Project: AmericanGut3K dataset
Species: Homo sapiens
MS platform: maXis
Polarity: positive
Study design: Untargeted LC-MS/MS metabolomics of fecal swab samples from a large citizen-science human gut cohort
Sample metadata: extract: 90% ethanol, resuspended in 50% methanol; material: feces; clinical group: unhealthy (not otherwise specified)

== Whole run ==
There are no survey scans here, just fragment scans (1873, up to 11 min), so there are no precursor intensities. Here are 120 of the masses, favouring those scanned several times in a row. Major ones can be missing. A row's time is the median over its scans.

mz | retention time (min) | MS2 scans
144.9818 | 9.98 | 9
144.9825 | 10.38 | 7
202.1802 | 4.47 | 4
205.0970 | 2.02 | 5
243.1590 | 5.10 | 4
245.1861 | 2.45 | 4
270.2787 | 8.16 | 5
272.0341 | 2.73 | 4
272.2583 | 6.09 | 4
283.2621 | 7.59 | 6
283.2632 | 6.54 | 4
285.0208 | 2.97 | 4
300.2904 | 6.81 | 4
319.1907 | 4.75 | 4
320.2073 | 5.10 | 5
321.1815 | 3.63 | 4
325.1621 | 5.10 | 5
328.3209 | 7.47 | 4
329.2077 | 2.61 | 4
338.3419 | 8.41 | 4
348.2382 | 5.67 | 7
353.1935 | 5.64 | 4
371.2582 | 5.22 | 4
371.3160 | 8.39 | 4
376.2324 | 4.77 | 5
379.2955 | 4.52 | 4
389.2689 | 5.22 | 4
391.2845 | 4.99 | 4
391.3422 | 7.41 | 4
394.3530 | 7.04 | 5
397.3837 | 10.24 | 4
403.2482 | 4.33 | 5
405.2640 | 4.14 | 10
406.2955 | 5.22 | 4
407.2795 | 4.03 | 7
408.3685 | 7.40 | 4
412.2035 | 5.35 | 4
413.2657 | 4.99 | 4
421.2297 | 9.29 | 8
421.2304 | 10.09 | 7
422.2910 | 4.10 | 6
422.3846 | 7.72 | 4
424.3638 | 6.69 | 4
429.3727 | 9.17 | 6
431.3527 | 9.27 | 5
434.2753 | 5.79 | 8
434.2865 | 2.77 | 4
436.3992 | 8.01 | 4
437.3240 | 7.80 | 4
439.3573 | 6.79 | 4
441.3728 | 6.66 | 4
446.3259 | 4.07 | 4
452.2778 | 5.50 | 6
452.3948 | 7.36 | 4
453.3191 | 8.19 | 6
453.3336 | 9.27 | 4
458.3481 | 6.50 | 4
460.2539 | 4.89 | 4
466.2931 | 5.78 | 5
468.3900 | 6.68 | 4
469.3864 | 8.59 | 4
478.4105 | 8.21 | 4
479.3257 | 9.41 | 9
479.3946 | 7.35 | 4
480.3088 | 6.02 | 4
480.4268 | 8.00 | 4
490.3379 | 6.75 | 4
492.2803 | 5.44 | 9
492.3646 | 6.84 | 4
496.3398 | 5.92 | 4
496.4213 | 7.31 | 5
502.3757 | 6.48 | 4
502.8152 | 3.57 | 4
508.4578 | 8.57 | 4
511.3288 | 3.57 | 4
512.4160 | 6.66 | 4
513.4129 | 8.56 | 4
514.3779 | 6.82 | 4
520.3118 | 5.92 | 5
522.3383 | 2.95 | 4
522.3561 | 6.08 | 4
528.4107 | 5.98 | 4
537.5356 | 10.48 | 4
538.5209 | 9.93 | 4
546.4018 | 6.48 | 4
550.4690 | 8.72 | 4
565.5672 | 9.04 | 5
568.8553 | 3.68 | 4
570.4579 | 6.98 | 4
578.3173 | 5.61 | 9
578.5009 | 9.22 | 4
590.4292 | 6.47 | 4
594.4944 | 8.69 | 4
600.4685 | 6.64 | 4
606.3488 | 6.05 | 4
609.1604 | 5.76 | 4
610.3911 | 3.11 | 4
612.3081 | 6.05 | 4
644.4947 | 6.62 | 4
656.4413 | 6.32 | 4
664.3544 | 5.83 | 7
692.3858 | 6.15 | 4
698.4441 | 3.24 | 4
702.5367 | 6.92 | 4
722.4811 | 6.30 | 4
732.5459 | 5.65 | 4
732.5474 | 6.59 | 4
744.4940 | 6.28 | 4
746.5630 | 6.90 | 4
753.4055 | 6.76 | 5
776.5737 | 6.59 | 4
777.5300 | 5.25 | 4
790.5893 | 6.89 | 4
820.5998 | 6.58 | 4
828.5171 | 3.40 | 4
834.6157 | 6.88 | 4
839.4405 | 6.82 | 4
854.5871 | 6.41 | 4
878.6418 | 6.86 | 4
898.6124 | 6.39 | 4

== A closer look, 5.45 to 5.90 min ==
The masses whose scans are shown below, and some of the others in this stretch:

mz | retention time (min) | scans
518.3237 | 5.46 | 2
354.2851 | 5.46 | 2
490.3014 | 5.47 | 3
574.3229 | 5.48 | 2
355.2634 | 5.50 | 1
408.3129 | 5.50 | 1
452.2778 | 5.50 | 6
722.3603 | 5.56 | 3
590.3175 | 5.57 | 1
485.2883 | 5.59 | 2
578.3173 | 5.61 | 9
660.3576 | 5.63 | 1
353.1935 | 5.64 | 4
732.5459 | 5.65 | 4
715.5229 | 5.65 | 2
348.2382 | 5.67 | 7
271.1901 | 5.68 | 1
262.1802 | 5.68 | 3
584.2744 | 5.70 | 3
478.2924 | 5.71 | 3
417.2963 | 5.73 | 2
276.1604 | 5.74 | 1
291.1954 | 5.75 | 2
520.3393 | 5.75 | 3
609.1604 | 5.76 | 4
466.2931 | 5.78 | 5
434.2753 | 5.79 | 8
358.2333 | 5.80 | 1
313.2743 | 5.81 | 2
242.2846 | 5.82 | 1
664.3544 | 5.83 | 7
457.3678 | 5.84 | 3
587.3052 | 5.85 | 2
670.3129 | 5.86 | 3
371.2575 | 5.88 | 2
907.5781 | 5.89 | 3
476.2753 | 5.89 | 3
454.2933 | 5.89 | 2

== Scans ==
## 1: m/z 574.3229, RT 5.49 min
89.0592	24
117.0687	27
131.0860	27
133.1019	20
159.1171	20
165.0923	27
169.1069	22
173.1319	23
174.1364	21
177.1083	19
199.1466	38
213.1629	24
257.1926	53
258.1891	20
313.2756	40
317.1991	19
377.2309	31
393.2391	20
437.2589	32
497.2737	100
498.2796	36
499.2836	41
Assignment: Best ion formula, uncertain: C28H48NO11+. This scan alone may not settle the call.

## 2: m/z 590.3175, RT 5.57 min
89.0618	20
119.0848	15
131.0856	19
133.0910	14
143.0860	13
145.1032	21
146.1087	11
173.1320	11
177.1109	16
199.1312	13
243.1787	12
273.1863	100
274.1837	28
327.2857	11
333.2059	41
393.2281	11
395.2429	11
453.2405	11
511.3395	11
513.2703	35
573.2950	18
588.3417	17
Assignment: Best ion formula, uncertain: C28H48NO12+. (p = 0.80).
Peaks: m/z 119.0848 C9H11+ | m/z 131.0856 C10H11+ | m/z 143.0860 C11H11+ | m/z 146.1087 C11H14+• | m/z 173.1320 C13H17+ | m/z 273.1863 C18H25O2+ | m/z 333.2059 C20H29O4+ | m/z 393.2281 C22H33O6+ | m/z 395.2429 C22H35O6+ | m/z 513.2703 C26H41O10+ loss of C2H7NO2

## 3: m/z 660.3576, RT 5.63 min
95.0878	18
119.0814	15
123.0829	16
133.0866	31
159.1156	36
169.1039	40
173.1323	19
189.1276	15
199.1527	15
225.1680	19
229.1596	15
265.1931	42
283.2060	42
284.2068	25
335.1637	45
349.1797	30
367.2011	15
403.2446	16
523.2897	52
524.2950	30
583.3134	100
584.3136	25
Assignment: Best ion formula, uncertain: C32H54NO13+. This scan alone may not settle the call.

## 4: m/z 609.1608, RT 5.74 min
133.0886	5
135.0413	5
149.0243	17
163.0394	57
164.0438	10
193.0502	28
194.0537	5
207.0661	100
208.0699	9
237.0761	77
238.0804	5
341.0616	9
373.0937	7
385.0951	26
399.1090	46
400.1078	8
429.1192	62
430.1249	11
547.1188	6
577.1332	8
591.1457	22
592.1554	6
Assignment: Ion C31H29O13+, likely [M+H]+ of C31H28O13; structure open. (p = 0.96).
Peaks: m/z 149.0243 C8H5O3+ | m/z 163.0394 C9H7O3+ | m/z 193.0502 C10H9O4+ | m/z 207.0661 C11H11O4+ | m/z 237.0761 C12H13O5+ | m/z 373.0937 C19H17O8+ | m/z 399.1090 C21H19O8+ | m/z 429.1192 C22H21O9+ | m/z 577.1332 C30H25O12+ loss of CH4O

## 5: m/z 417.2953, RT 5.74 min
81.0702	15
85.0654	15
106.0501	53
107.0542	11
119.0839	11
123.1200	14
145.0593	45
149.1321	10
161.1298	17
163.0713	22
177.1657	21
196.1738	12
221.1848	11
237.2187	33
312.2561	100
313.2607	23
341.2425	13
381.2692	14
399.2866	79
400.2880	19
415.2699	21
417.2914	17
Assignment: Best ion formula, uncertain: C21H41N2O6+. This scan alone may not settle the call.

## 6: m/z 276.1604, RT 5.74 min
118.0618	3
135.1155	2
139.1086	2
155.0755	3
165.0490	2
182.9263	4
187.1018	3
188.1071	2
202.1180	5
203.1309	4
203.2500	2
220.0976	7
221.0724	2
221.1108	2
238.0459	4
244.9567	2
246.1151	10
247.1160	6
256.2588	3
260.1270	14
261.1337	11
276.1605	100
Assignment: Best ion formula, uncertain: C16H22NO3+. This scan alone may not settle the call.

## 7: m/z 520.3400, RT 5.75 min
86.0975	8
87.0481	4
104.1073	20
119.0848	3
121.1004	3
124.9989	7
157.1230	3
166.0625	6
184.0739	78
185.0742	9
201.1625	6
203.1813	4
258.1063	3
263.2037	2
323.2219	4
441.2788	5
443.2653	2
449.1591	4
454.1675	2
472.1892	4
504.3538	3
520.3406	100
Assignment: Lipid: LPC 18:2 (C26H50NO7P, [M+H]+).
Peaks: m/z 104.1073 C5H14NO+ | m/z 157.1230 C9H17O2+ | m/z 166.0625 C5H13NO3P+ | m/z 184.0739 C5H15NO4P+ | m/z 323.2219 C19H31O4+ | m/z 441.2788 C24H42O5P+ | m/z 520.3406 precursor

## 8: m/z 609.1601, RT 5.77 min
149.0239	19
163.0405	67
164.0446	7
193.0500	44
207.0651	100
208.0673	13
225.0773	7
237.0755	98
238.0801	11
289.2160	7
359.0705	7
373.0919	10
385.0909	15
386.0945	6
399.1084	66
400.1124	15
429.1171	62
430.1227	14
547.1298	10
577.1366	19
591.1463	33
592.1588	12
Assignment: Ion C31H29O13+, likely [M+H]+ of C31H28O13; structure open. (p = 0.96).
Peaks: m/z 149.0239 C8H5O3+ | m/z 193.0500 C10H9O4+ | m/z 207.0651 C11H11O4+ | m/z 237.0755 C12H13O5+ | m/z 373.0919 C19H17O8+ | m/z 385.0909 C20H17O8+ | m/z 399.1084 C21H19O8+ | m/z 429.1171 C22H21O9+ | m/z 577.1366 C30H25O12+ loss of CH4O | m/z 592.1588 C31H28O12+•

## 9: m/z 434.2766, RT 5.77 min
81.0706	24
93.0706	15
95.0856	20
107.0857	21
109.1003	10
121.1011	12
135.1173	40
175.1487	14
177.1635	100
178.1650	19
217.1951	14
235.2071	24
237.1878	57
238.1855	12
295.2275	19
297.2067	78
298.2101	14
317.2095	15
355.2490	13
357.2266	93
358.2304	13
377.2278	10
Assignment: Ion C21H40NO8+, likely [M+NH4]+ of C21H36O8; structure open. (p = 0.97).
Chance of each structure for C21H36O8 [M+NH4]+: [7-acetyloxy-4,4-bis(3-acetyloxypropyl)heptyl] acetate, CC(=O)OCCCC(CCCOC(C)=O)(CCCOC(C)=O)CCCOC(C)=O, p=0.07 | [(2S,3S,4R)-2,3,4-triacetyloxytridecyl] acetate, CCCCCCCCCC(OC(C)=O)C(OC(C)=O)C(COC(C)=O)OC(C)=O, p=0.05 | not listed, p=0.88
Peaks: m/z 81.0706 C6H9+ | m/z 93.0706 C7H9+ | m/z 95.0856 C7H11+ | m/z 107.0857 C8H11+ | m/z 109.1003 C8H13+ | m/z 121.1011 C9H13+ | m/z 135.1173 C10H15+ | m/z 175.1487 C13H19+ | m/z 177.1635 C13H21+ | m/z 217.1951 C16H25+ | m/z 295.2275 C18H31O3+ | m/z 297.2067 C17H29O4+ | m/z 355.2490 C20H35O5+ loss of CH5NO3 | m/z 357.2266 C19H33O6+ loss of C2H7NO2

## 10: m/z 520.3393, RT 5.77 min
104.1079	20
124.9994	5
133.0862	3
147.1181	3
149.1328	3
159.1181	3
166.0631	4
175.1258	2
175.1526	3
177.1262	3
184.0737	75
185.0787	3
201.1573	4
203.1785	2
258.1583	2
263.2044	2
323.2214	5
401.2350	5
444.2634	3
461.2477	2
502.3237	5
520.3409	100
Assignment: [M+H]+ of LPC 18:2, C26H50NO7P (rule-based lipid annotation).
Peaks: m/z 104.1079 C5H14NO+ | m/z 124.9994 C2H6O4P+ | m/z 149.1328 C11H17+ | m/z 166.0631 C5H13NO3P+ | m/z 184.0737 C5H15NO4P+ | m/z 323.2214 C19H31O4+ | m/z 520.3409 precursor

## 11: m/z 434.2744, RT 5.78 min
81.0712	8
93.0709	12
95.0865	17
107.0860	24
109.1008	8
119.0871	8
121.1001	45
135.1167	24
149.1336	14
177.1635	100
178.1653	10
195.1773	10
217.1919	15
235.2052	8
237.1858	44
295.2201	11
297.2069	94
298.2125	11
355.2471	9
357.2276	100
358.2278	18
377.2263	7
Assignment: Ion C21H40NO8+, likely [M+NH4]+ of C21H36O8; structure open. (p = 0.99).
Chance of each structure for C21H36O8 [M+NH4]+: [7-acetyloxy-4,4-bis(3-acetyloxypropyl)heptyl] acetate, CC(=O)OCCCC(CCCOC(C)=O)(CCCOC(C)=O)CCCOC(C)=O, p=0.08 | [(2S,3S,4R)-2,3,4-triacetyloxytridecyl] acetate, CCCCCCCCCC(OC(C)=O)C(OC(C)=O)C(COC(C)=O)OC(C)=O, p=0.05 | not listed, p=0.87
Peaks: m/z 93.0709 C7H9+ | m/z 95.0865 C7H11+ | m/z 107.0860 C8H11+ | m/z 109.1008 C8H13+ | m/z 135.1167 C10H15+ | m/z 177.1635 C13H21+ | m/z 235.2052 C16H27O+ | m/z 237.1858 C15H25O2+ | m/z 297.2069 C17H29O4+ | m/z 355.2471 C20H35O5+ loss of CH5NO3 | m/z 357.2276 C19H33O6+ loss of C2H7NO2

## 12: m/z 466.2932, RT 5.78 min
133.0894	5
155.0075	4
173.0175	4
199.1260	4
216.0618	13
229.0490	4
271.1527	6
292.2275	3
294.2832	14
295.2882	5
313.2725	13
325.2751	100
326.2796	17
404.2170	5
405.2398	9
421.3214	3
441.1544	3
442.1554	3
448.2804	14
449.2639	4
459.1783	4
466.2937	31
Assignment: Lipid: LPE 17:1 (C22H44NO7P, [M+H]+).
Peaks: m/z 313.2725 C19H37O3+ | m/z 325.2751 C20H37O3+ | m/z 405.2398 C20H38O6P+ loss of C2H7NO | m/z 466.2937 precursor

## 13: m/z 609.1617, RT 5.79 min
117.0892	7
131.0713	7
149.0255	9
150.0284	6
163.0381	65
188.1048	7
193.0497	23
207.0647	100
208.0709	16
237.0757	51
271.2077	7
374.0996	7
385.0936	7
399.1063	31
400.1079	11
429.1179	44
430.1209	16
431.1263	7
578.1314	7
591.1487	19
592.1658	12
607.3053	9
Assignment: Ion C31H29O13+, likely [M+H]+ of C31H28O13; structure open. (p = 0.93).
Peaks: m/z 131.0713 C6H11O3+ | m/z 193.0497 C10H9O4+ | m/z 207.0647 C11H11O4+ | m/z 237.0757 C12H13O5+ | m/z 385.0936 C20H17O8+ | m/z 399.1063 C21H19O8+ | m/z 429.1179 C22H21O9+ | m/z 591.1487 C31H27O12+ loss of H2O

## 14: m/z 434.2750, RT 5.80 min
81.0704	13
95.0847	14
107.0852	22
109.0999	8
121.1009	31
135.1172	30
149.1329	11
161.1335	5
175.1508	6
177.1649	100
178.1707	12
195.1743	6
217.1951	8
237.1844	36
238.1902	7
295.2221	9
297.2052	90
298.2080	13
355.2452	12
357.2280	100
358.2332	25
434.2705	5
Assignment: Ion C21H40NO8+, likely [M+NH4]+ of C21H36O8; structure open. (p = 0.99).
Chance of each structure for C21H36O8 [M+NH4]+: [7-acetyloxy-4,4-bis(3-acetyloxypropyl)heptyl] acetate, CC(=O)OCCCC(CCCOC(C)=O)(CCCOC(C)=O)CCCOC(C)=O, p=0.08 | [(2S,3S,4R)-2,3,4-triacetyloxytridecyl] acetate, CCCCCCCCCC(OC(C)=O)C(OC(C)=O)C(COC(C)=O)OC(C)=O, p=0.05 | not listed, p=0.87
Peaks: m/z 81.0704 C6H9+ | m/z 95.0847 C7H11+ | m/z 107.0852 C8H11+ | m/z 121.1009 C9H13+ | m/z 135.1172 C10H15+ | m/z 149.1329 C11H17+ | m/z 161.1335 C12H17+ | m/z 177.1649 C13H21+ | m/z 195.1743 C13H23O+ | m/z 217.1951 C16H25+ | m/z 237.1844 C15H25O2+ | m/z 297.2052 C17H29O4+ | m/z 357.2280 C19H33O6+ loss of C2H7NO2 | m/z 434.2705 precursor

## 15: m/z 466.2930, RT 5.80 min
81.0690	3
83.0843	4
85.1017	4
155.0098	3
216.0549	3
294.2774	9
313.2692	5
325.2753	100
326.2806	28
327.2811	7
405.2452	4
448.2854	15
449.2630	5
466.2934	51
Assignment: Level 3: LPE 17:1 | C22H44NO7P | [M+H]+. Double-bond position and branching are not determined.
Peaks: m/z 85.1017 C6H13+ | m/z 325.2753 C20H37O3+ | m/z 466.2934 precursor

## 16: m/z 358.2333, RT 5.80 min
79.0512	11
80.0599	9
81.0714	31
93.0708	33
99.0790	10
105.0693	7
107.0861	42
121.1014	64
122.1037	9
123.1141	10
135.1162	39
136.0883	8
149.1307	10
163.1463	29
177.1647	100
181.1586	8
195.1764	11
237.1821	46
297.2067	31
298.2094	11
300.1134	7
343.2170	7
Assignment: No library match. Tentative formulas, best first: C17H32N3O5+ 0.16. Low-mass fragments fit 135.1162 C10H15+, 121.1014 C9H13+, 107.0861 C8H11+, 105.0693 C8H9+.

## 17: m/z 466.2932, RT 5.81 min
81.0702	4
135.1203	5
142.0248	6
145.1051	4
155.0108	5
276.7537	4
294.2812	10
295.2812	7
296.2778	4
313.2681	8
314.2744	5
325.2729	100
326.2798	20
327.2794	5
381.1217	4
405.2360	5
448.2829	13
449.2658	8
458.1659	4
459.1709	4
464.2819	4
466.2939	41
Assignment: Level 3: LPE 17:1 | C22H44NO7P | [M+H]+.
Peaks: m/z 81.0702 C6H9+ | m/z 155.0108 C3H8O5P+ | m/z 325.2729 C20H37O3+ | m/z 448.2829 C22H43NO6P+ loss of H2O | m/z 449.2658 C22H42O7P+ loss of NH3 | m/z 466.2939 precursor

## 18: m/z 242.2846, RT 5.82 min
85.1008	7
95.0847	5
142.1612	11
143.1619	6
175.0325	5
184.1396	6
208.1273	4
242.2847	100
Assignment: Ion formula C16H36N+; adduct and structure open.

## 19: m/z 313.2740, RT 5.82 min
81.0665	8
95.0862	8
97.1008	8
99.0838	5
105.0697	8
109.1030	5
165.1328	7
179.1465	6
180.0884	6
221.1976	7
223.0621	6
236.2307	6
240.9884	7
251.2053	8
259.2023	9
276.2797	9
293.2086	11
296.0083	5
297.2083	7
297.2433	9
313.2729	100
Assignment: Best ion formula, uncertain: C19H37O3+.

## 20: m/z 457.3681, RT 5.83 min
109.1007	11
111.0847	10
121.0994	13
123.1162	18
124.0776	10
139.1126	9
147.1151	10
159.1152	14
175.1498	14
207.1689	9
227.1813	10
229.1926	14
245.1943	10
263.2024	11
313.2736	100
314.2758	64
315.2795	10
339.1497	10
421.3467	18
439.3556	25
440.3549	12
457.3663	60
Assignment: Ion formula C30H49O3+; adduct and structure open. (p = 1.00).
Chance of each structure for C30H48O3 [M+H]+: Trametenolic acid, CC(C)=CCCC(C(=O)O)C1CCC2(C)C3=C(CCC12C)C1(C)CCC(O)C(C)(C)C1CC3, p=0.07 | 3alpha-3-Hydroxytirucalla-7,24-dien-21-oic acid, CC(C)=CCCC(C(=O)O)C1CCC2(C)C3=CCC4C(C)(C)C(O)CCC4(C)C3CCC12C, p=0.04 | not listed, p=0.89
Peaks: m/z 109.1007 C8H13+ | m/z 123.1162 C9H15+ | m/z 139.1126 C9H15O+ | m/z 313.2736 C19H37O3+ | m/z 421.3467 C30H45O+ loss of 2 H2O | m/z 439.3556 C30H47O2+ loss of H2O | m/z 457.3663 precursor

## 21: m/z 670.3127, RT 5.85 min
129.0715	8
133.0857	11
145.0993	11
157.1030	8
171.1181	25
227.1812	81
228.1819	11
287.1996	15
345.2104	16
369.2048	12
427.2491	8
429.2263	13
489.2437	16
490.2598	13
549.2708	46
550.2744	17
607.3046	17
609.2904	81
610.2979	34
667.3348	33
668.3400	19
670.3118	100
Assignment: Best ion formula, uncertain: C31H50NaO14+. The selected precursor is its M+1 isotope peak.

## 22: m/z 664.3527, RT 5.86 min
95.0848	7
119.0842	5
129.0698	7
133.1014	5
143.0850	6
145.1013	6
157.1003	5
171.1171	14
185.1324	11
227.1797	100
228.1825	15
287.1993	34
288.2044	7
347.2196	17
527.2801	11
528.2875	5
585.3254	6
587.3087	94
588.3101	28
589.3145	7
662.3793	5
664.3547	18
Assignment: Best ion formula, uncertain: C31H54NO14+. Another ion of the same compound would help confirm this. (p = 0.79).
Peaks: m/z 95.0848 C7H11+ | m/z 129.0698 C10H9+ | m/z 143.0850 C11H11+ | m/z 145.1013 C11H13+ | m/z 157.1003 C12H13+ | m/z 171.1171 C13H15+ | m/z 185.1324 C14H17+ | m/z 227.1797 C17H23+ | m/z 585.3254 C30H49O11+ loss of CH5NO3 | m/z 587.3087 C29H47O12+ loss of C2H7NO2 | m/z 664.3547 precursor

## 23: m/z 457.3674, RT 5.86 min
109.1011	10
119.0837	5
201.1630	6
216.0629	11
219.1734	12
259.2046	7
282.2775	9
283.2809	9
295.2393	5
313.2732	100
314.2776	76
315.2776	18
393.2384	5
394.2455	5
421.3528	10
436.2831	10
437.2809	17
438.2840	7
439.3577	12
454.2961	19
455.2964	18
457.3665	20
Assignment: Best ion formula, uncertain: C30H49O3+. Some main peaks are unassigned, so the spectrum may be mixed.

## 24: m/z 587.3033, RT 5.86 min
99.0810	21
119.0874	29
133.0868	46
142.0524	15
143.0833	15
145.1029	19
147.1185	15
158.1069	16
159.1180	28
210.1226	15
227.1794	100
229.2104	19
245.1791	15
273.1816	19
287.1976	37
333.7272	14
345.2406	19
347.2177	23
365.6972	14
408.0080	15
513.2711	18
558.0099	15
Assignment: Best ion formula, uncertain: C29H47O12+. This scan alone may not settle the call. Some main peaks are unassigned, so the spectrum may be mixed.

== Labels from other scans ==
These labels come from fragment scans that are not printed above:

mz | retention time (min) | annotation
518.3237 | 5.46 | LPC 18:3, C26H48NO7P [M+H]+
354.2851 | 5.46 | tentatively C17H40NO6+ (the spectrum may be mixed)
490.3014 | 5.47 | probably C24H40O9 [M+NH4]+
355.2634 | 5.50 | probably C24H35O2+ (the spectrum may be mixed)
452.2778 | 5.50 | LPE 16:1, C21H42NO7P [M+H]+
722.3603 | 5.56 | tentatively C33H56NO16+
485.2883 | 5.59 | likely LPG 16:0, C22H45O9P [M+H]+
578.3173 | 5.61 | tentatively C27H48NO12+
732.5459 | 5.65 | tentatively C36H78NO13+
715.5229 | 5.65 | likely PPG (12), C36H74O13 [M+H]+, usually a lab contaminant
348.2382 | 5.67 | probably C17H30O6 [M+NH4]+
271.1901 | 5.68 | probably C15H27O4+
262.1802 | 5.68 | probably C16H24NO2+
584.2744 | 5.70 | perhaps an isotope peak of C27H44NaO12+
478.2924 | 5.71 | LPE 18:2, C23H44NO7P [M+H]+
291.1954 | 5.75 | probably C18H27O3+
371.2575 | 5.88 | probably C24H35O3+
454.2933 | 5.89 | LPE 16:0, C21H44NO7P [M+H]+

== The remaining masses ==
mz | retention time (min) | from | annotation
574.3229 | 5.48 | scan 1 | tentatively C28H48NO11+
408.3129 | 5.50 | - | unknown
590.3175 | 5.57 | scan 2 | tentatively C28H48NO12+
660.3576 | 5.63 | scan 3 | tentatively C32H54NO13+
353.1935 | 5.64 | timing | probably [M+Na]+ of the molecule that gives 348.2382 (C17H30O6)
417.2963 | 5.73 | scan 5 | tentatively C21H41N2O6+
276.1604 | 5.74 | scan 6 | tentatively C16H22NO3+
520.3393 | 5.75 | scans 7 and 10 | LPC 18:2, C26H50NO7P [M+H]+
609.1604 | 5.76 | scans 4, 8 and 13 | probably C31H28O13 [M+H]+
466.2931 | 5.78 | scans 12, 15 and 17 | LPE 17:1, C22H44NO7P [M+H]+
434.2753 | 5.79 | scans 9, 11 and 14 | probably C21H36O8 [M+NH4]+
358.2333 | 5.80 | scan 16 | unknown
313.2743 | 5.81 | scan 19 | tentatively C19H37O3+
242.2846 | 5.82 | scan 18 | probably C16H36N+
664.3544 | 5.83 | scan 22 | tentatively C31H54NO14+
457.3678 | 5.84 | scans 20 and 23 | C30H49O3+
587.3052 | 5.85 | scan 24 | tentatively C29H47O12+ (the spectrum may be mixed)
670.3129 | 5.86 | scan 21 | perhaps an isotope peak of C31H50NaO14+
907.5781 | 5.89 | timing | probably [2M+H]+ of the molecule that gives 454.2933 (LPE 16:0)
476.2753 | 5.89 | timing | probably [M+Na]+ of the molecule that gives 454.2933 (LPE 16:0)

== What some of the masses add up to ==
- At 5.67 min, 2 masses probably come from one molecule, C17H30O6: 348.2382 [M+NH4]+ and 353.1935 [M+Na]+.
- At 5.89 min, 3 masses probably come from one molecule, LPE 16:0 (C21H44NO7P): 454.2933 [M+H]+, 476.2753 [M+Na]+ and 907.5781 [2M+H]+.